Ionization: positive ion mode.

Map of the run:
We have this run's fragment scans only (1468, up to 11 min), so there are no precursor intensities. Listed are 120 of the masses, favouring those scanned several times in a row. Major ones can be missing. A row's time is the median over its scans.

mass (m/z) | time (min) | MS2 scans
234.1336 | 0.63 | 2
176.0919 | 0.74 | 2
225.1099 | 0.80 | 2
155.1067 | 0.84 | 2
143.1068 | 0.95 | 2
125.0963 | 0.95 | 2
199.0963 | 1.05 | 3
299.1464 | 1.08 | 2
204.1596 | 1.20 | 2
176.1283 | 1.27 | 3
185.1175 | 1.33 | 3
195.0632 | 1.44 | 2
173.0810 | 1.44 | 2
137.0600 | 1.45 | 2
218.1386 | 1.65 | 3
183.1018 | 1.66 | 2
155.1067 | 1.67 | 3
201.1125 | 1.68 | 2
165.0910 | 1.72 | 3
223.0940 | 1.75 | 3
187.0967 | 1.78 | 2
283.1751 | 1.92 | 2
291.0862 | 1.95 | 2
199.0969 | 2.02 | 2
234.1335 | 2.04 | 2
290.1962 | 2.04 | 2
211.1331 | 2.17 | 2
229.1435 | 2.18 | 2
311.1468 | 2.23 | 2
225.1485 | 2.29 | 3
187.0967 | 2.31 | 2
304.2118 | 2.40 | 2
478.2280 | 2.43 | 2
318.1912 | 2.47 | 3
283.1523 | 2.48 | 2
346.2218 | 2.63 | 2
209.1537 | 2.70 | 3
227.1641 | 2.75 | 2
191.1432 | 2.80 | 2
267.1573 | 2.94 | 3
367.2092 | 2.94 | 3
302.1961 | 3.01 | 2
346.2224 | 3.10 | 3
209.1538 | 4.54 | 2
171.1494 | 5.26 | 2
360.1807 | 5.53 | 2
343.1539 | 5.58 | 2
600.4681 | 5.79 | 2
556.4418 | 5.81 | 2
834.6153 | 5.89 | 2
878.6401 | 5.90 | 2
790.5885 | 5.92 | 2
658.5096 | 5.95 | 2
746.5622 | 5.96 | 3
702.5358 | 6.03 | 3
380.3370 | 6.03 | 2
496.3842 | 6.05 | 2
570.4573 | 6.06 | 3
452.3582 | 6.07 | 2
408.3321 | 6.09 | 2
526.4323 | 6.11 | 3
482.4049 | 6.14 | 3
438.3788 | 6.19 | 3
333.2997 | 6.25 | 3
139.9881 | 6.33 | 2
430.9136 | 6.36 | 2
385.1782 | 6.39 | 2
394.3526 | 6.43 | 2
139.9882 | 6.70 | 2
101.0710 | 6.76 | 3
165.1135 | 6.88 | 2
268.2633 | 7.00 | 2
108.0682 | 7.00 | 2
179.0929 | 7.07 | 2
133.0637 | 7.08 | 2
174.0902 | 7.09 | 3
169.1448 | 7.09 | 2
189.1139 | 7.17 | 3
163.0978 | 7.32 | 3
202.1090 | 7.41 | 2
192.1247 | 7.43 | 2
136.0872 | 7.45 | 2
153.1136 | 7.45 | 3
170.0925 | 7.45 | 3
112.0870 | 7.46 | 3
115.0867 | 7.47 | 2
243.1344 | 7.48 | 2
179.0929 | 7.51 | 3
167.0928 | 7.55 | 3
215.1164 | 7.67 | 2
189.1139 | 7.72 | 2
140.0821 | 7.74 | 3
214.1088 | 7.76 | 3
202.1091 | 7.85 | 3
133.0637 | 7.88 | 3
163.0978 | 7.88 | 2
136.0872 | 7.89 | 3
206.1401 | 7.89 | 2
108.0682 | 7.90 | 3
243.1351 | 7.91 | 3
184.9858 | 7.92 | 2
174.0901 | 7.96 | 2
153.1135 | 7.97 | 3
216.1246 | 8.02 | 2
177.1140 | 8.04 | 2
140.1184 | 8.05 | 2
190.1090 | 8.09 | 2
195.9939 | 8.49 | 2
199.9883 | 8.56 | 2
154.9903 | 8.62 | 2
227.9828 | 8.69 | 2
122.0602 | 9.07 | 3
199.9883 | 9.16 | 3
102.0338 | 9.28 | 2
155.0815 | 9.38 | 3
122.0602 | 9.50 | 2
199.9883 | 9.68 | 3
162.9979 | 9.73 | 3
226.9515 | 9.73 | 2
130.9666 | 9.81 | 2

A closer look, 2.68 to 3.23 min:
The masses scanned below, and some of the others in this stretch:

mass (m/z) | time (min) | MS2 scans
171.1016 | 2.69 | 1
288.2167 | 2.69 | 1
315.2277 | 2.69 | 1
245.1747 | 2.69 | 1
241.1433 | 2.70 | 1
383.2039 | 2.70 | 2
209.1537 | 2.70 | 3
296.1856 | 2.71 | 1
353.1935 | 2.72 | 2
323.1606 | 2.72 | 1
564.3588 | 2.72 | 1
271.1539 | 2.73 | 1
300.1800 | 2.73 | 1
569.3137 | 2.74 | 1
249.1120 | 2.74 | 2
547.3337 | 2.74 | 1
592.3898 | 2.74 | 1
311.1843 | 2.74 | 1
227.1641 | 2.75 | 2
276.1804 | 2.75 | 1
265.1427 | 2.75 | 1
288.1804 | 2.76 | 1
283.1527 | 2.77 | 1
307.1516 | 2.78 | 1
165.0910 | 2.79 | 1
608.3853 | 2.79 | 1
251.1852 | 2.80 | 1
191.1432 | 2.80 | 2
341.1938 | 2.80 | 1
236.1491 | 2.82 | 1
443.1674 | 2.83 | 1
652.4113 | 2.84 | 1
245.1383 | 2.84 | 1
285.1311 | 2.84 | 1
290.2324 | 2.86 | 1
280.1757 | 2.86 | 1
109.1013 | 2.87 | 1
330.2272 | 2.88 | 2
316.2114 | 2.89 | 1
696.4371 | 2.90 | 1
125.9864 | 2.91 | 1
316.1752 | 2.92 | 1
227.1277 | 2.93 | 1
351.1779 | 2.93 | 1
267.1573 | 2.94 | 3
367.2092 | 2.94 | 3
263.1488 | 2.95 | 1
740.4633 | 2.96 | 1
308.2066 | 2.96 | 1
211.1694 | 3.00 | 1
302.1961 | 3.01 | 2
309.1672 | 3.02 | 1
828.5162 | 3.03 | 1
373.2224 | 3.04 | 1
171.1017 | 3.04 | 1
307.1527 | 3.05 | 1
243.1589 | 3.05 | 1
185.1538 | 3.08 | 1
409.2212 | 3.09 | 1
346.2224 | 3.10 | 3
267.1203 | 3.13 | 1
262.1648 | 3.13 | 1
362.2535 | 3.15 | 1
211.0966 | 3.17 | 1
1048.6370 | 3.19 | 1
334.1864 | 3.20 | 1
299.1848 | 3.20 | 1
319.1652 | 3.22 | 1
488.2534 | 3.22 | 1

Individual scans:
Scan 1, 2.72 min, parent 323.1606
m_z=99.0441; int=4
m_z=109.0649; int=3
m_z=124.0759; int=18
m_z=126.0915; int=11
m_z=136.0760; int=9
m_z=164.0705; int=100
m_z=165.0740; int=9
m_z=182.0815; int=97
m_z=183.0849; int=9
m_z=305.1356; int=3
Best ion formula, uncertain: C16H23N2O5+.
Assigned peaks:
  m/z 124.0759 C7H10NO+
  m/z 126.0915 C7H12NO+
  m/z 136.0760 C8H10NO+
  m/z 164.0705 C9H10NO2+
  m/z 182.0815 C9H12NO3+

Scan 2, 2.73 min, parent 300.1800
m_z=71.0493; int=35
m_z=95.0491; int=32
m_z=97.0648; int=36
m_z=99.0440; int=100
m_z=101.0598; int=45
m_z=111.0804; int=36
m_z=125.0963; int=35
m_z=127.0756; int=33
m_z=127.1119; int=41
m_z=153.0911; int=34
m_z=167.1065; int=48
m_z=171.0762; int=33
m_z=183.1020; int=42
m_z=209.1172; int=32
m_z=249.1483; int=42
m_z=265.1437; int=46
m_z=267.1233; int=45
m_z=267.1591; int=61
Best ion formula, uncertain: C15H26NO5+.
Assigned peaks:
  m/z 71.0493 C4H7O+
  m/z 95.0491 C6H7O+
  m/z 97.0648 C6H9O+
  m/z 99.0440 C5H7O2+
  m/z 101.0598 C5H9O2+
  m/z 111.0804 C7H11O+
  m/z 125.0963 C8H13O+
  m/z 127.0756 C7H11O2+
  m/z 127.1119 C8H15O+
  m/z 153.0911 C9H13O2+
  m/z 167.1065 C10H15O2+
  m/z 183.1020 C10H15O3+
  m/z 209.1172 C12H17O3+ (loss of C3H9NO2)
  m/z 265.1437 C15H21O4+ (loss of H2O + NH3)

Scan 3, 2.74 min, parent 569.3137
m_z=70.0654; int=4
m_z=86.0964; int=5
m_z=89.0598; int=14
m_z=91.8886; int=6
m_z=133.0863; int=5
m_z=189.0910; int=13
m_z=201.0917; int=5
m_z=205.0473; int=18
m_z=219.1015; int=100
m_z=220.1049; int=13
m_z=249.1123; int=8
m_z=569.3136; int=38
Likely dodecaethylene glycol, OCCOCCOCCOCCOCCOCCOCCOCCOCCOCCOCCOCCO (C24H50O13, [M+Na]+). Likely class: Organooxygen compounds. This ion alone may not settle the call.
Assigned peaks:
  m/z 89.0598 C4H9O2+
  m/z 133.0863 C6H13O3+
  m/z 189.0910 C12H13O2+
  m/z 201.0917 C13H13O2+
  m/z 219.1015 C13H15O3+
  m/z 249.1123 C14H17O4+
  m/z 569.3136 precursor

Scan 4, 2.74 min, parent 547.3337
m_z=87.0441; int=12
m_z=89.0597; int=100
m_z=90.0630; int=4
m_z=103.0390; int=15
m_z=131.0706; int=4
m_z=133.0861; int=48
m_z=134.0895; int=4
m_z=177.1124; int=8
Comes out with scan 3, and the two masses fit one molecule, C24H50O13, as [M+Na]+ there and [M+H]+ here. Likely dodecaethylene glycol, OCCOCCOCCOCCOCCOCCOCCOCCOCCOCCOCCOCCO (C24H50O13, [M+H]+). Likely class: Organooxygen compounds.
Assigned peaks:
  m/z 87.0441 C4H7O2+
  m/z 89.0597 C4H9O2+
  m/z 103.0390 C4H7O3+
  m/z 133.0861 C6H13O3+
  m/z 177.1124 C8H17O4+
Structure candidates for C24H50O13 [M+H]+, most likely first:
  dodecaethylene glycol, OCCOCCOCCOCCOCCOCCOCCOCCOCCOCCOCCOCCO (0.83)
  not listed (0.17)

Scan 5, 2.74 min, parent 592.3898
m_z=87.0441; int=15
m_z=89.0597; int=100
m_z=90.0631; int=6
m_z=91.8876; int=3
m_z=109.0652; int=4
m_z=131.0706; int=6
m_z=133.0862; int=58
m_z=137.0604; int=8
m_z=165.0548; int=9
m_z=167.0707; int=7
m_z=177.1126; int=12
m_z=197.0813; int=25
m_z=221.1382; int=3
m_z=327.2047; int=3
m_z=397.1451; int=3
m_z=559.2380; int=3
Best ion formula, uncertain: C26H58NO13+.
Assigned peaks:
  m/z 87.0441 C4H7O2+
  m/z 89.0597 C4H9O2+
  m/z 131.0706 C6H11O3+
  m/z 133.0862 C6H13O3+
  m/z 137.0604 C8H9O2+
  m/z 165.0548 C9H9O3+
  m/z 167.0707 C9H11O3+
  m/z 177.1126 C8H17O4+
  m/z 197.0813 C10H13O4+
Structure candidates for C26H54O13 [M+NH4]+, most likely first:
  CCOCCOCCOCCOCCOCCOCCOCCOCCOCCOCCOCCOCCO (0.08)
  OCCOCCOCCOCCOCCOCCCCOCCOCCOCCOCCOCCOCCO (0.07)
  not listed (0.85)

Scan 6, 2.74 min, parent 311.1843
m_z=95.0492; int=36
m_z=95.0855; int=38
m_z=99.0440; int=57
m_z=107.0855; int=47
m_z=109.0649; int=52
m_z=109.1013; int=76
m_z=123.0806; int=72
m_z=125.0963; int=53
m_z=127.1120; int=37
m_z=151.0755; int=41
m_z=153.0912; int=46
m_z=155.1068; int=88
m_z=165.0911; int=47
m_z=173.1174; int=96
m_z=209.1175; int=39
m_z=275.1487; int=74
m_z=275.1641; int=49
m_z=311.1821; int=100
Mass differences fit 2 H2O to 275.1641. Low-mass fragments fit 173.1174 C9H17O3+, 165.0911 C10H13O2+, 155.1068 C9H15O2+, 153.0912 C9H13O2+, 151.0755 C9H11O2+, 127.1120 C8H15O+, 125.0963 C8H13O+, 123.0806 C8H11O+, 109.1013 C8H13+, 109.0649 C7H9O+, 107.0855 C8H11+, 99.0440 C5H7O2+, 95.0855 C7H11+, 95.0492 C6H7O+.

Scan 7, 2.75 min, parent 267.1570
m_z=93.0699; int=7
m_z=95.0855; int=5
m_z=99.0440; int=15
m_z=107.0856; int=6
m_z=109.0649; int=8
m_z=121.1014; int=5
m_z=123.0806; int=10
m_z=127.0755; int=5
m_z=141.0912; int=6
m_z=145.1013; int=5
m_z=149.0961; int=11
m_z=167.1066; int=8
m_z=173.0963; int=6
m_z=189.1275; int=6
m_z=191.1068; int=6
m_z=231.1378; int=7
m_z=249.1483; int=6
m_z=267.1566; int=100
Best ion formula, uncertain: C13H24NaO4+. A better scan would help confirm this.
Assigned peaks:
  m/z 93.0699 C7H9+
  m/z 95.0855 C7H11+
  m/z 99.0440 C5H7O2+
  m/z 107.0856 C8H11+
  m/z 109.0649 C7H9O+
  m/z 121.1014 C9H13+
  m/z 123.0806 C8H11O+
  m/z 127.0755 C7H11O2+
  m/z 141.0912 C8H13O2+
  m/z 145.1013 C11H13+
  m/z 149.0961 C10H13O+
  m/z 167.1066 C10H15O2+
  m/z 189.1275 C13H17O+
  m/z 267.1566 precursor

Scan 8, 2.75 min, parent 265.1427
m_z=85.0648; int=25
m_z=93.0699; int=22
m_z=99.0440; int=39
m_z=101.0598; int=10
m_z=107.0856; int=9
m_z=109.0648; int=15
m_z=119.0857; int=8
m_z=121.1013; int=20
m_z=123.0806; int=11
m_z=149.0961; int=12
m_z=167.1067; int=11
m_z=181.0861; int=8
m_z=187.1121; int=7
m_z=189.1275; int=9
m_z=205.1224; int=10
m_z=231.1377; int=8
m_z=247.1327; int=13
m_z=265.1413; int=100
Mass differences fit H2O to 247.1327, C2H4O2 to 205.1224, C6H10O4 to 119.0857. Candidate ion formulas, none certain: C15H21O4+, score 0.89. If C15H21O4+: peaks explained: 247.1327 C15H19O3+, 205.1224 C13H17O2+, 189.1275 C13H17O+, 187.1121 C13H15O+, 181.0861 C10H13O3+, 167.1067 C10H15O2+, 149.0961 C10H13O+, 123.0806 C8H11O+, 121.1013 C9H13+, 119.0857 C9H11+, 109.0648 C7H9O+, 107.0856 C8H11+, 101.0598 C5H9O2+, 99.0440 C5H7O2+, 93.0699 C7H9+, 85.0648 C5H9O+. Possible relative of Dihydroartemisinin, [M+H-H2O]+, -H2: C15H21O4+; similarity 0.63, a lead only.

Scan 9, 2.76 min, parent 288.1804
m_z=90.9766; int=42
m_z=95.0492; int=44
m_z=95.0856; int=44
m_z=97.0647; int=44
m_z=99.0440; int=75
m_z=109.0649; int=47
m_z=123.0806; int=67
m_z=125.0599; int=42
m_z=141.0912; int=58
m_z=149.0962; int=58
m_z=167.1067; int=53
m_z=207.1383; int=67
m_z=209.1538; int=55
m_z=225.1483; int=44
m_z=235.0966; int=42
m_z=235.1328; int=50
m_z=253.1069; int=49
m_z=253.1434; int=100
C14H26NO5+; most likely C14H22O5 as [M+NH4]+. No structure assigned.
Assigned peaks:
  m/z 95.0492 C6H7O+
  m/z 95.0856 C7H11+
  m/z 97.0647 C6H9O+
  m/z 99.0440 C5H7O2+
  m/z 109.0649 C7H9O+
  m/z 123.0806 C8H11O+
  m/z 125.0599 C7H9O2+
  m/z 141.0912 C8H13O2+
  m/z 149.0962 C10H13O+
  m/z 167.1067 C10H15O2+
  m/z 207.1383 C13H19O2+
  m/z 209.1538 C13H21O2+ (loss of CH5NO3)
  m/z 225.1483 C13H21O3+ (loss of CH5NO2)
  m/z 235.1328 C14H19O3+ (loss of 2 H2O + NH3)
  m/z 253.1434 C14H21O4+ (loss of H2O + NH3)

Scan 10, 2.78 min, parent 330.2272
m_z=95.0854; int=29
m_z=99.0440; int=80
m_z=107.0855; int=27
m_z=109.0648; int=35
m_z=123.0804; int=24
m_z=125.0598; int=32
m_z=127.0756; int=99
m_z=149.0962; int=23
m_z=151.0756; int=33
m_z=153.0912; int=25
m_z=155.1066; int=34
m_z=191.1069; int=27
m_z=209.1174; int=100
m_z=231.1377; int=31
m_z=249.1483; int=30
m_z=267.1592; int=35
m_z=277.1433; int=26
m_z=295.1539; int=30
C17H32NO5+; most likely C17H28O5 as [M+NH4]+. No structure assigned.
Assigned peaks:
  m/z 95.0854 C7H11+
  m/z 99.0440 C5H7O2+
  m/z 107.0855 C8H11+
  m/z 109.0648 C7H9O+
  m/z 123.0804 C8H11O+
  m/z 125.0598 C7H9O2+
  m/z 127.0756 C7H11O2+
  m/z 149.0962 C10H13O+
  m/z 151.0756 C9H11O2+
  m/z 153.0912 C9H13O2+
  m/z 155.1066 C9H15O2+
  m/z 231.1377 C15H19O2+
  m/z 249.1483 C15H21O3+
  m/z 267.1592 C15H23O4+
Structure candidates for C17H28O5 [M+NH4]+, most likely first:
  Arteether, CCOC1OC2OC3(C)CCC4C(C)CCC(C1C)C24OO3 (0.23)
  not listed (0.77)

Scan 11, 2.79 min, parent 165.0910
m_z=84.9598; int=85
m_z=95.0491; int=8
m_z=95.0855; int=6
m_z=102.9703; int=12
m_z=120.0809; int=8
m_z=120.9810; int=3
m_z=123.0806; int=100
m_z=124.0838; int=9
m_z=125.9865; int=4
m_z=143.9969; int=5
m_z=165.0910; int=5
C10H13O2+; most likely C10H12O2 as [M+H]+. No structure assigned.
Assigned peaks:
  m/z 95.0491 C6H7O+ (loss of C4H6O)
  m/z 95.0855 C7H11+ (loss of C3H2O2)
  m/z 123.0806 C8H11O+ (loss of C2H2O)
  m/z 165.0910 precursor

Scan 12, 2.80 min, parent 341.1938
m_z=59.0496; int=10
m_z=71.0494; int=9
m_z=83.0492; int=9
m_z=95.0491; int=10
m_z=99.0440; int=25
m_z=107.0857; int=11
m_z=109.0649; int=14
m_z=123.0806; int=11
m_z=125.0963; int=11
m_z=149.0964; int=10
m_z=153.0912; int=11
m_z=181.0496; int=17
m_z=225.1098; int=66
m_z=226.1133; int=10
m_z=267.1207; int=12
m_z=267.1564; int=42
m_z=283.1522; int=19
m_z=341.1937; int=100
C16H30NaO6+; most likely C16H30O6 as [M+Na]+. No structure assigned. A better scan would help confirm this.
Assigned peaks:
  m/z 59.0496 C3H7O+
  m/z 71.0494 C4H7O+
  m/z 83.0492 C5H7O+
  m/z 95.0491 C6H7O+
  m/z 99.0440 C5H7O2+
  m/z 107.0857 C8H11+
  m/z 109.0649 C7H9O+
  m/z 123.0806 C8H11O+
  m/z 125.0963 C8H13O+
  m/z 149.0964 C10H13O+
  m/z 153.0912 C9H13O2+
  m/z 225.1098 C10H18NaO4+
  m/z 267.1207 C12H20NaO5+ (loss of C4H10O)
  m/z 267.1564 C13H24NaO4+ (loss of C3H6O2)
  m/z 283.1522 C13H24NaO5+ (loss of C3H6O)
  m/z 341.1937 precursor

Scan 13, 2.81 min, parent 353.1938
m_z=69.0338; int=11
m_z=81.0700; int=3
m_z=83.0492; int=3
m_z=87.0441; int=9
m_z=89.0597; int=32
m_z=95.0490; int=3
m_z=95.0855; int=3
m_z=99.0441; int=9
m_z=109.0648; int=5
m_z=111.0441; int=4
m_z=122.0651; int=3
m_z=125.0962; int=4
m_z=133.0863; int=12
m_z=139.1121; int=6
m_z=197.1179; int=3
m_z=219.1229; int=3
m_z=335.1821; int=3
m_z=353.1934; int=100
Best ion formula, uncertain: C22H26NO3+. The selected precursor is its M+1 isotope peak.

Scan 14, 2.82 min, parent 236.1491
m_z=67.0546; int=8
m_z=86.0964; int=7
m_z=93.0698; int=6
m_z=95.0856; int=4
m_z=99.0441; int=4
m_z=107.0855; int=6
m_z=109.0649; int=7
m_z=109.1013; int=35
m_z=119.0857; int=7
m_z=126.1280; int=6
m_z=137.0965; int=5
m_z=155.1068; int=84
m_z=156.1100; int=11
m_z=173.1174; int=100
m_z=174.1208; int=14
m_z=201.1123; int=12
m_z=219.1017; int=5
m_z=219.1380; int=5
C10H22NO5+; most likely C10H18O5 as [M+NH4]+. No structure assigned.
Assigned peaks:
  m/z 67.0546 C5H7+
  m/z 93.0698 C7H9+
  m/z 95.0856 C7H11+
  m/z 99.0441 C5H7O2+
  m/z 107.0855 C8H11+
  m/z 109.0649 C7H9O+
  m/z 109.1013 C8H13+
  m/z 119.0857 C9H11+
  m/z 137.0965 C9H13O+
  m/z 155.1068 C9H15O2+
  m/z 173.1174 C9H17O3+ (loss of CH5NO2)
  m/z 201.1123 C10H17O4+ (loss of H2O + NH3)
Structure candidates for C10H18O5 [M+NH4]+, most likely first:
  2-Hydroxydecanedioic acid, O=C(O)CCCCCCCC(O)C(=O)O (0.32)
  not listed (0.68)

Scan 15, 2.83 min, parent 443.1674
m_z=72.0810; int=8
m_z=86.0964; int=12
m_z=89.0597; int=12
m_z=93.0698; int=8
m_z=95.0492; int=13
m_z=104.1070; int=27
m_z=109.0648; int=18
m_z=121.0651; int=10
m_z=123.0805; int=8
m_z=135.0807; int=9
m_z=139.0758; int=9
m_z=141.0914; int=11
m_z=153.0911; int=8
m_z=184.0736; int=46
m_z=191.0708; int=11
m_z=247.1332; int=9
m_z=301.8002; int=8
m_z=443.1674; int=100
Low-mass fragments fit 153.0911 C9H13O2+, 141.0914 C8H13O2+, 139.0758 C8H11O2+, 135.0807 C9H11O+, 123.0805 C8H11O+, 121.0651 C8H9O+, 109.0648 C7H9O+, 104.1070 C5H14NO+, 95.0492 C6H7O+, 93.0698 C7H9+, 89.0597 C4H9O2+, 86.0964 C5H12N+, 72.0810 C4H10N+.

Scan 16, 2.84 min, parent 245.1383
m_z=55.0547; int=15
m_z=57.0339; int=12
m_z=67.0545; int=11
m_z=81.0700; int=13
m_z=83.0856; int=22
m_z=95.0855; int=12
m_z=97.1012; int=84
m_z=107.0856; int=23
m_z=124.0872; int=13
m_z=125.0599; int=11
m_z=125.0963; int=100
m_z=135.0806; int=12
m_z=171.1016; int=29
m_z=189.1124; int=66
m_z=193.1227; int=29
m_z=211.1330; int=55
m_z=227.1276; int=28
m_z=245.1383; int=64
Mass differences fit H2O to 227.1276, C6H10O5 to 83.0856. Low-mass fragments fit 171.1016 C9H15O3+, 125.0963 C8H13O+, 125.0599 C7H9O2+, 124.0872 C6H10N3+, 107.0856 C8H11+, 97.1012 C7H13+, 95.0855 C7H11+, 83.0856 C6H11+, 81.0700 C6H9+, 67.0545 C5H7+, 57.0339 C3H5O+, 55.0547 C4H7+.

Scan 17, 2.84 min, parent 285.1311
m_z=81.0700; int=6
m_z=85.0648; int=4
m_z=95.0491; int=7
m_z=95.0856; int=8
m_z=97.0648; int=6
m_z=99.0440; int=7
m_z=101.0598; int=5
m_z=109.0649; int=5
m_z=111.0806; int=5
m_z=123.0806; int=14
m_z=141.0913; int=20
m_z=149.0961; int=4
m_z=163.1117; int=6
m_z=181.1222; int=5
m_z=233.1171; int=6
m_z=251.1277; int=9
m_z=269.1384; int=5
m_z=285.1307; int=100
A weak lead: MG 9:1;O2, C12H22O6, [M+Na]+. This ion alone may not settle the call.
Assigned peaks:
  m/z 81.0700 C6H9+
  m/z 85.0648 C5H9O+
  m/z 95.0491 C6H7O+
  m/z 95.0856 C7H11+
  m/z 97.0648 C6H9O+
  m/z 99.0440 C5H7O2+
  m/z 101.0598 C5H9O2+
  m/z 109.0649 C7H9O+
  m/z 111.0806 C7H11O+
  m/z 123.0806 C8H11O+
  m/z 141.0913 C8H13O2+
  m/z 149.0961 C10H13O+
  m/z 163.1117 C11H15O+
  m/z 181.1222 C11H17O2+
  m/z 285.1307 precursor

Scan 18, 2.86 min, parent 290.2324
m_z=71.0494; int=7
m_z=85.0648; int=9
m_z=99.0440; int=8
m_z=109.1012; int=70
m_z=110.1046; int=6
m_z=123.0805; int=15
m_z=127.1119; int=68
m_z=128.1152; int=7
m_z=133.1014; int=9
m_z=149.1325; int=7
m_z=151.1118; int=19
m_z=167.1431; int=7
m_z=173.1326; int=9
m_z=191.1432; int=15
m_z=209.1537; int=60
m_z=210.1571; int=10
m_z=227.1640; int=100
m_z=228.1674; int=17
C15H32NO4+; most likely C15H28O4 as [M+NH4]+. No structure assigned.
Assigned peaks:
  m/z 71.0494 C4H7O+
  m/z 85.0648 C5H9O+
  m/z 99.0440 C5H7O2+
  m/z 109.1012 C8H13+
  m/z 123.0805 C8H11O+
  m/z 127.1119 C8H15O+
  m/z 133.1014 C10H13+
  m/z 149.1325 C11H17+
  m/z 151.1118 C10H15O+
  m/z 173.1326 C13H17+
  m/z 191.1432 C13H19O+
  m/z 209.1537 C13H21O2+
  m/z 227.1640 C13H23O3+

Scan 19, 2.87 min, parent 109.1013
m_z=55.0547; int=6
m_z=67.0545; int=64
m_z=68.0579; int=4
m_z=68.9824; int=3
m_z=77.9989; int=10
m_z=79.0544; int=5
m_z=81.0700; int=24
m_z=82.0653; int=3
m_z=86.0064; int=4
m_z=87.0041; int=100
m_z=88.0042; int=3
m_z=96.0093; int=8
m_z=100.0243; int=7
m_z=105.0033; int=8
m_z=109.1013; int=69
Ion formula C8H13+; adduct and structure open. A better scan would help confirm this.

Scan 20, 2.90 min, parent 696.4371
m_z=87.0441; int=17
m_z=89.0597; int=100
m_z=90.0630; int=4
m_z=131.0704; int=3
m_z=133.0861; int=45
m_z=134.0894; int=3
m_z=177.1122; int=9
Likely HO-PEG15-OH, OCCOCCOCCOCCOCCOCCOCCOCCOCCOCCOCCOCCOCCOCCOCCO (C30H62O16, [M+NH4]+).
Assigned peaks:
  m/z 87.0441 C4H7O2+
  m/z 89.0597 C4H9O2+
  m/z 133.0861 C6H13O3+
  m/z 177.1122 C8H17O4+
Structure candidates for C30H62O16 [M+NH4]+, most likely first:
  HO-PEG15-OH, OCCOCCOCCOCCOCCOCCOCCOCCOCCOCCOCCOCCOCCOCCOCCO (0.89)
  not listed (0.11)

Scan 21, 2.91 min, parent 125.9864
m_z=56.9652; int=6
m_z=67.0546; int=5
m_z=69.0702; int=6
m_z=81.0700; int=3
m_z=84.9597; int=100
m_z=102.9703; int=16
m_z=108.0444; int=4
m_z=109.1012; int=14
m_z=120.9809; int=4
Reads as calcium adduct ion (CaC3H4NO2+).

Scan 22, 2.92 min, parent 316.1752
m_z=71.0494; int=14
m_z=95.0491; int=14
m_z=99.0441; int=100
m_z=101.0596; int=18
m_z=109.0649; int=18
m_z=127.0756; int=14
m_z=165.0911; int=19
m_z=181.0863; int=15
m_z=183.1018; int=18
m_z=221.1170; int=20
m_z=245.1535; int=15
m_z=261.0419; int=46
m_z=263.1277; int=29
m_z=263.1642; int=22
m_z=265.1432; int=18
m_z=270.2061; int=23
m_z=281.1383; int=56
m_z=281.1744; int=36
C15H26NO6+; most likely C15H22O6 as [M+NH4]+. No structure assigned.
Assigned peaks:
  m/z 71.0494 C4H7O+
  m/z 95.0491 C6H7O+
  m/z 99.0441 C5H7O2+
  m/z 101.0596 C5H9O2+
  m/z 109.0649 C7H9O+
  m/z 127.0756 C7H11O2+
  m/z 165.0911 C10H13O2+
  m/z 181.0863 C10H13O3+
  m/z 183.1018 C10H15O3+
  m/z 221.1170 C13H17O3+
  m/z 263.1277 C15H19O4+ (loss of 2 H2O + NH3)
  m/z 281.1383 C15H21O5+ (loss of H2O + NH3)

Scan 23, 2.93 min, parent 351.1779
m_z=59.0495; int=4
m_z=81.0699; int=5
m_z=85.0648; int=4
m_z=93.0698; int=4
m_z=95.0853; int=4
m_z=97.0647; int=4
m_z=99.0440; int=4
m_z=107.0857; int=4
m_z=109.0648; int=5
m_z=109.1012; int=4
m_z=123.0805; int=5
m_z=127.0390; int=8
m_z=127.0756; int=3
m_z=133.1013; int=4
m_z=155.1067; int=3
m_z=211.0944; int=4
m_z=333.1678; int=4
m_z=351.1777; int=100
C17H28NaO6+; most likely C17H28O6 as [M+Na]+. No structure assigned.
Assigned peaks:
  m/z 59.0495 C3H7O+
  m/z 81.0699 C6H9+
  m/z 85.0648 C5H9O+
  m/z 93.0698 C7H9+
  m/z 95.0853 C7H11+
  m/z 97.0647 C6H9O+
  m/z 99.0440 C5H7O2+
  m/z 107.0857 C8H11+
  m/z 109.0648 C7H9O+
  m/z 109.1012 C8H13+
  m/z 123.0805 C8H11O+
  m/z 127.0390 C6H7O3+
  m/z 127.0756 C7H11O2+
  m/z 133.1013 C10H13+
  m/z 155.1067 C9H15O2+
  m/z 211.0944 C9H16NaO4+
  m/z 333.1678 C17H26NaO5+ (loss of H2O)
  m/z 351.1777 precursor

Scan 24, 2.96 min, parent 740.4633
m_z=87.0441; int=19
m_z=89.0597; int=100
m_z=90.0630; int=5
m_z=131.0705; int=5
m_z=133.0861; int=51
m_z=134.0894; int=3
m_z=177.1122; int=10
Likely HO-PEG16-OH, OCCOCCOCCOCCOCCOCCOCCOCCOCCOCCOCCOCCOCCOCCOCCOCCO (C32H66O17, [M+NH4]+).
Assigned peaks:
  m/z 87.0441 C4H7O2+
  m/z 89.0597 C4H9O2+
  m/z 131.0705 C6H11O3+
  m/z 133.0861 C6H13O3+
  m/z 177.1122 C8H17O4+
Structure candidates for C32H66O17 [M+NH4]+, most likely first:
  HO-PEG16-OH, OCCOCCOCCOCCOCCOCCOCCOCCOCCOCCOCCOCCOCCOCCOCCOCCO (0.84)
  not listed (0.16)

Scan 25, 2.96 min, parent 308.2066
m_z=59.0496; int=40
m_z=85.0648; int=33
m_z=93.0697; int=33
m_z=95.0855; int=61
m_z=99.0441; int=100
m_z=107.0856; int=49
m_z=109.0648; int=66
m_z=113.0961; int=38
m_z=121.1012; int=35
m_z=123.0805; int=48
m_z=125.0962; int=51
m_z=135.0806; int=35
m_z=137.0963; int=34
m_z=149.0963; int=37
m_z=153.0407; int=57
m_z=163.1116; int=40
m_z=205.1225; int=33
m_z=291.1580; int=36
Best ion formula, uncertain: C14H30NO6+. A better scan would help confirm this.
Assigned peaks:
  m/z 59.0496 C3H7O+
  m/z 85.0648 C5H9O+
  m/z 93.0697 C7H9+
  m/z 95.0855 C7H11+
  m/z 99.0441 C5H7O2+
  m/z 107.0856 C8H11+
  m/z 109.0648 C7H9O+
  m/z 113.0961 C7H13O+
  m/z 121.1012 C9H13+
  m/z 123.0805 C8H11O+
  m/z 125.0962 C8H13O+
  m/z 135.0806 C9H11O+
  m/z 137.0963 C9H13O+
  m/z 149.0963 C10H13O+
  m/z 163.1116 C11H15O+
  m/z 205.1225 C13H17O2+

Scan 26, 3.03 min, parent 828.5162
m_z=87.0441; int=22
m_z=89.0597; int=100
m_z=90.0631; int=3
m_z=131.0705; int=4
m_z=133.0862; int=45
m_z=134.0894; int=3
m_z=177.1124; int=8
Likely OCCOCCOCCOCCOCCOCCOCCOCCOCCOCCOCCOCCOCCOCCOCCOCCOCCOCCO (C36H74O19, [M+NH4]+). Likely class: Organooxygen compounds.
Assigned peaks:
  m/z 87.0441 C4H7O2+
  m/z 89.0597 C4H9O2+
  m/z 131.0705 C6H11O3+
  m/z 133.0862 C6H13O3+
  m/z 177.1124 C8H17O4+
Structure candidates for C36H74O19 [M+NH4]+, most likely first:
  OCCOCCOCCOCCOCCOCCOCCOCCOCCOCCOCCOCCOCCOCCOCCOCCOCCOCCO (0.70)
  not listed (0.30)

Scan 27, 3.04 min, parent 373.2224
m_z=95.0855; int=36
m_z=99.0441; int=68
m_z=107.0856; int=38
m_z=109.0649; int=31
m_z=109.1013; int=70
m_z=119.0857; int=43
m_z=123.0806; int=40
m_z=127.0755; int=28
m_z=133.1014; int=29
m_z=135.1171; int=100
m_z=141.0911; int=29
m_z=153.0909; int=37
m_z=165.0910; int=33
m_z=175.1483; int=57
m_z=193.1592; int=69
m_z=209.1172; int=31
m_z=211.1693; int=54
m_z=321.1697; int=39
C19H33O7+; most likely C19H32O7 as [M+H]+. No structure assigned.
Assigned peaks:
  m/z 95.0855 C7H11+
  m/z 99.0441 C5H7O2+
  m/z 107.0856 C8H11+
  m/z 109.0649 C7H9O+
  m/z 109.1013 C8H13+
  m/z 119.0857 C9H11+
  m/z 123.0806 C8H11O+
  m/z 127.0755 C7H11O2+
  m/z 133.1014 C10H13+
  m/z 135.1171 C10H15+
  m/z 141.0911 C8H13O2+
  m/z 153.0909 C9H13O2+
  m/z 165.0910 C10H13O2+
  m/z 175.1483 C13H19+
  m/z 193.1592 C13H21O+
  m/z 209.1172 C12H17O3+
  m/z 211.1693 C13H23O2+
  m/z 321.1697 C18H25O5+

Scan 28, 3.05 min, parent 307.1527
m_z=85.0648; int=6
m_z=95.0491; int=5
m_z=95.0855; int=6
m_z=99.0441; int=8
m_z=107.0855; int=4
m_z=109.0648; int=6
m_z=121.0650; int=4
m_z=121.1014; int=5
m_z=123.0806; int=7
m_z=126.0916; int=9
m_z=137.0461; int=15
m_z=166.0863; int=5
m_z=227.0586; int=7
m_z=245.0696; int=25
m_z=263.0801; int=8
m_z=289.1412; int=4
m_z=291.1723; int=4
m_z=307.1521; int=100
Best ion formula, uncertain: C15H24NaO5+.
Assigned peaks:
  m/z 85.0648 C5H9O+
  m/z 95.0491 C6H7O+
  m/z 95.0855 C7H11+
  m/z 99.0441 C5H7O2+
  m/z 107.0855 C8H11+
  m/z 109.0648 C7H9O+
  m/z 121.0650 C8H9O+
  m/z 121.1014 C9H13+
  m/z 123.0806 C8H11O+
  m/z 289.1412 C15H22NaO4+ (loss of H2O)
  m/z 307.1521 precursor

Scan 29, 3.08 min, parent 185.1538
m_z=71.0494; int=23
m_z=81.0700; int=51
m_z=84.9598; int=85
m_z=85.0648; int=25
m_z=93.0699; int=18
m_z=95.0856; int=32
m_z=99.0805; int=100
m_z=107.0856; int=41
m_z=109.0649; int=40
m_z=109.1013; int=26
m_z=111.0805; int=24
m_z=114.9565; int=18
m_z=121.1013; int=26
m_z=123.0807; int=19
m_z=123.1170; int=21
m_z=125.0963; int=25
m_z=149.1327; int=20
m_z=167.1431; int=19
C11H21O2+; most likely C11H20O2 as [M+H]+. No structure assigned.
Assigned peaks:
  m/z 71.0494 C4H7O+
  m/z 81.0700 C6H9+
  m/z 85.0648 C5H9O+
  m/z 93.0699 C7H9+
  m/z 95.0856 C7H11+ (loss of C4H10O2)
  m/z 99.0805 C6H11O+ (loss of C5H10O)
  m/z 107.0856 C8H11+
  m/z 109.1013 C8H13+ (loss of C3H8O2)
  m/z 111.0805 C7H11O+ (loss of C4H10O)
  m/z 121.1013 C9H13+
  m/z 123.0807 C8H11O+
  m/z 123.1170 C9H15+ (loss of C2H6O2)
  m/z 125.0963 C8H13O+ (loss of C3H8O)
  m/z 149.1327 C11H17+ (loss of 2 H2O)
  m/z 167.1431 C11H19O+ (loss of H2O)

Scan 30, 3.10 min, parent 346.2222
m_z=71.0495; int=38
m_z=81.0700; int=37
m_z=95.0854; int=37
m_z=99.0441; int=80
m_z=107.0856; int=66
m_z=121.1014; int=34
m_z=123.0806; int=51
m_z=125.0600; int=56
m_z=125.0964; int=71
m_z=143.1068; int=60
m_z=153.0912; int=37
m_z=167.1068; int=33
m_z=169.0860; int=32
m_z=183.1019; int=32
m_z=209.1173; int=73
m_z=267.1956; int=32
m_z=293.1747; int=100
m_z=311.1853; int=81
C17H32NO6+; most likely C17H28O6 as [M+NH4]+. No structure assigned.
Assigned peaks:
  m/z 71.0495 C4H7O+
  m/z 81.0700 C6H9+
  m/z 95.0854 C7H11+
  m/z 99.0441 C5H7O2+
  m/z 107.0856 C8H11+
  m/z 121.1014 C9H13+
  m/z 123.0806 C8H11O+
  m/z 125.0600 C7H9O2+
  m/z 125.0964 C8H13O+
  m/z 143.1068 C8H15O2+
  m/z 153.0912 C9H13O2+
  m/z 167.1068 C10H15O2+
  m/z 169.0860 C9H13O3+
  m/z 183.1019 C10H15O3+
  m/z 267.1956 C16H27O3+ (loss of CH5NO3)
  m/z 293.1747 C17H25O4+ (loss of 2 H2O + NH3)
  m/z 311.1853 C17H27O5+ (loss of H2O + NH3)

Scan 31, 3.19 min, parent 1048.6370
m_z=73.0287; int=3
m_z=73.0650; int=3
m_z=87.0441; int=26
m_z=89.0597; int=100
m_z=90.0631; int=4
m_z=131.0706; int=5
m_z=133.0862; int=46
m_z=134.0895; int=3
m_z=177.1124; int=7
Low-mass fragments fit 133.0862 C6H13O3+, 89.0597 C4H9O2+, 87.0441 C4H7O2+.

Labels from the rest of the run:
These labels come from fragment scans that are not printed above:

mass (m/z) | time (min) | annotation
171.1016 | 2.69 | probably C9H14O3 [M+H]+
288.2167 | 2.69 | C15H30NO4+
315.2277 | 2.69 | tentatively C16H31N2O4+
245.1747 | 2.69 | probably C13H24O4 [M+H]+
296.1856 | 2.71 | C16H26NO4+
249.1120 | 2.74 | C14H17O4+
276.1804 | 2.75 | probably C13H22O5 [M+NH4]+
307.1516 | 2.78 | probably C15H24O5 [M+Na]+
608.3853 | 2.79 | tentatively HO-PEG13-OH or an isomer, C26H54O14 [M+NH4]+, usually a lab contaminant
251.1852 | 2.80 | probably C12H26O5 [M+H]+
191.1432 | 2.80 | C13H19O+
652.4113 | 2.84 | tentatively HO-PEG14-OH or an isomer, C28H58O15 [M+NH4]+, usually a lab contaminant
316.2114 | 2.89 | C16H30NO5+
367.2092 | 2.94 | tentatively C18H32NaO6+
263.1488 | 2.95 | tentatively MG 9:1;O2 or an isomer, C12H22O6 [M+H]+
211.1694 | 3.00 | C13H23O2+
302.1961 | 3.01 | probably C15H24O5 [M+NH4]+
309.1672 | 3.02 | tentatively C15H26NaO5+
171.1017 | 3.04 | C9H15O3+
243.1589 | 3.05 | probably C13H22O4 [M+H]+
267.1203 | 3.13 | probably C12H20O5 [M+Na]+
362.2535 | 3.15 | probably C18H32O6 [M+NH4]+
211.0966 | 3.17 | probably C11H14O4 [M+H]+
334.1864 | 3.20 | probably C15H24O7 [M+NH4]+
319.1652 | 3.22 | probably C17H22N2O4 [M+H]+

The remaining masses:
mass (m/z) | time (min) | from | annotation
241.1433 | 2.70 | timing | probably [M+H-H2O]+ of the molecule that gives 276.1804 (C13H22O5)
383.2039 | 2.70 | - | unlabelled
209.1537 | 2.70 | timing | probably [M+H-2H2O]+ of the molecule that gives 245.1747 (C13H24O4)
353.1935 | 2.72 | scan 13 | perhaps an isotope peak of C22H26NO3+
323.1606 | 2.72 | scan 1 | tentatively C16H23N2O5+
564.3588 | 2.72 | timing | probably [M+NH4]+ of the molecule that gives 547.3337 (likely dodecaethylene glycol), usually a lab contaminant
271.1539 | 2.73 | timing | probably [M+H]+ of the molecule that gives 288.1804 (C14H22O5)
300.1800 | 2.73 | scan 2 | tentatively C15H26NO5+
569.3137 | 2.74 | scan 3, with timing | probably [M+Na]+ of the molecule that gives 547.3337 (likely dodecaethylene glycol), usually a lab contaminant
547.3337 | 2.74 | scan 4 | likely dodecaethylene glycol, C24H50O13 [M+H]+, usually a lab contaminant
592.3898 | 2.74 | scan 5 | tentatively C26H58NO13+, in a PEG-type series, so probably a contaminant
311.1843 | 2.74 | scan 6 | unlabelled
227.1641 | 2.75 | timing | probably [M+H-H2O]+ of the molecule that gives 245.1747 (C13H24O4)
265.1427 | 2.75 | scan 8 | unlabelled
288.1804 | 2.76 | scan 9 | probably C14H22O5 [M+NH4]+
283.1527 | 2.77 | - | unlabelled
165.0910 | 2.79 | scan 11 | probably C10H12O2 [M+H]+
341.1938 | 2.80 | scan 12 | probably C16H30O6 [M+Na]+
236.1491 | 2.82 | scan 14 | probably C10H18O5 [M+NH4]+
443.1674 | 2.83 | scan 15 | unlabelled
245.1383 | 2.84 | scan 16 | unlabelled
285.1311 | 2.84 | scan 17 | tentatively MG 9:1;O2, C12H22O6 [M+Na]+
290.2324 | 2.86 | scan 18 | probably C15H28O4 [M+NH4]+
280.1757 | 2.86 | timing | probably [M+NH4]+ of the molecule that gives 285.1311 (tentatively MG 9:1;O2)
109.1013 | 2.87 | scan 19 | probably C8H13+
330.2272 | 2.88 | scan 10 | probably C17H28O5 [M+NH4]+
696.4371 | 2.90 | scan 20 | likely HO-PEG15-OH, C30H62O16 [M+NH4]+, usually a lab contaminant
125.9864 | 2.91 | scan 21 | probably a calcium adduct ion
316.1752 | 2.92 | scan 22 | probably C15H22O6 [M+NH4]+
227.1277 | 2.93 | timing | probably [M+H-2H2O]+ of the molecule that gives 263.1488 (tentatively MG 9:1;O2 or an isomer)
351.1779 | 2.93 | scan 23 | probably C17H28O6 [M+Na]+
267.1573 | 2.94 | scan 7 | tentatively C13H24NaO4+
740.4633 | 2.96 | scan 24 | likely HO-PEG16-OH, C32H66O17 [M+NH4]+, usually a lab contaminant
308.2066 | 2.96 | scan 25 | tentatively C14H30NO6+
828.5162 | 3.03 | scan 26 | likely OCCOCCOCCOCCOCCOCCOCCOCCOCCOCCOCCOCCOCCOCCOCCOCCOCCOCCO, C36H74O19 [M+NH4]+, usually a lab contaminant
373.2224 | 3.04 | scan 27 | probably C19H32O7 [M+H]+
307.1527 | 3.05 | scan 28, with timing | probably [M+Na]+ of the molecule that gives 302.1961 (C15H24O5)
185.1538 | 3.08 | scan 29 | probably C11H20O2 [M+H]+
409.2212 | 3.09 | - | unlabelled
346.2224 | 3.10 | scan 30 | probably C17H28O6 [M+NH4]+
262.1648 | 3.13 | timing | probably [M+NH4]+ of the molecule that gives 267.1203 (C12H20O5)
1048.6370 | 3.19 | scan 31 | unlabelled
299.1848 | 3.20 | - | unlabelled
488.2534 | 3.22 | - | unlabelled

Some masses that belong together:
- At 2.69 min, 3 masses probably come from one molecule, C13H24O4: 245.1747 [M+H]+, 227.1641 [M+H-H2O]+ and 209.1537 [M+H-2H2O]+.
- At 2.74 min, 3 masses probably come from one molecule, likely dodecaethylene glycol (C24H50O13), usually a lab contaminant: 547.3337 [M+H]+, 569.3137 [M+Na]+ and 564.3588 [M+NH4]+.
- At 2.75 min, 2 masses probably come from one molecule, C13H22O5: 276.1804 [M+NH4]+ and 241.1433 [M+H-H2O]+.
- At 2.76 min, 2 masses probably come from one molecule, C14H22O5: 288.1804 [M+NH4]+ and 271.1539 [M+H]+.
- At 2.84 min, 2 masses probably come from one molecule, tentatively MG 9:1;O2 (C12H22O6): 285.1311 [M+Na]+ and 280.1757 [M+NH4]+.
- At 2.95 min, 2 masses probably come from one molecule, tentatively MG 9:1;O2 or an isomer (C12H22O6): 263.1488 [M+H]+ and 227.1277 [M+H-2H2O]+.
- At 3.01 min, 2 masses probably come from one molecule, C15H24O5: 302.1961 [M+NH4]+ and 307.1527 [M+Na]+.
- At 3.13 min, 2 masses probably come from one molecule, C12H20O5: 267.1203 [M+Na]+ and 262.1648 [M+NH4]+.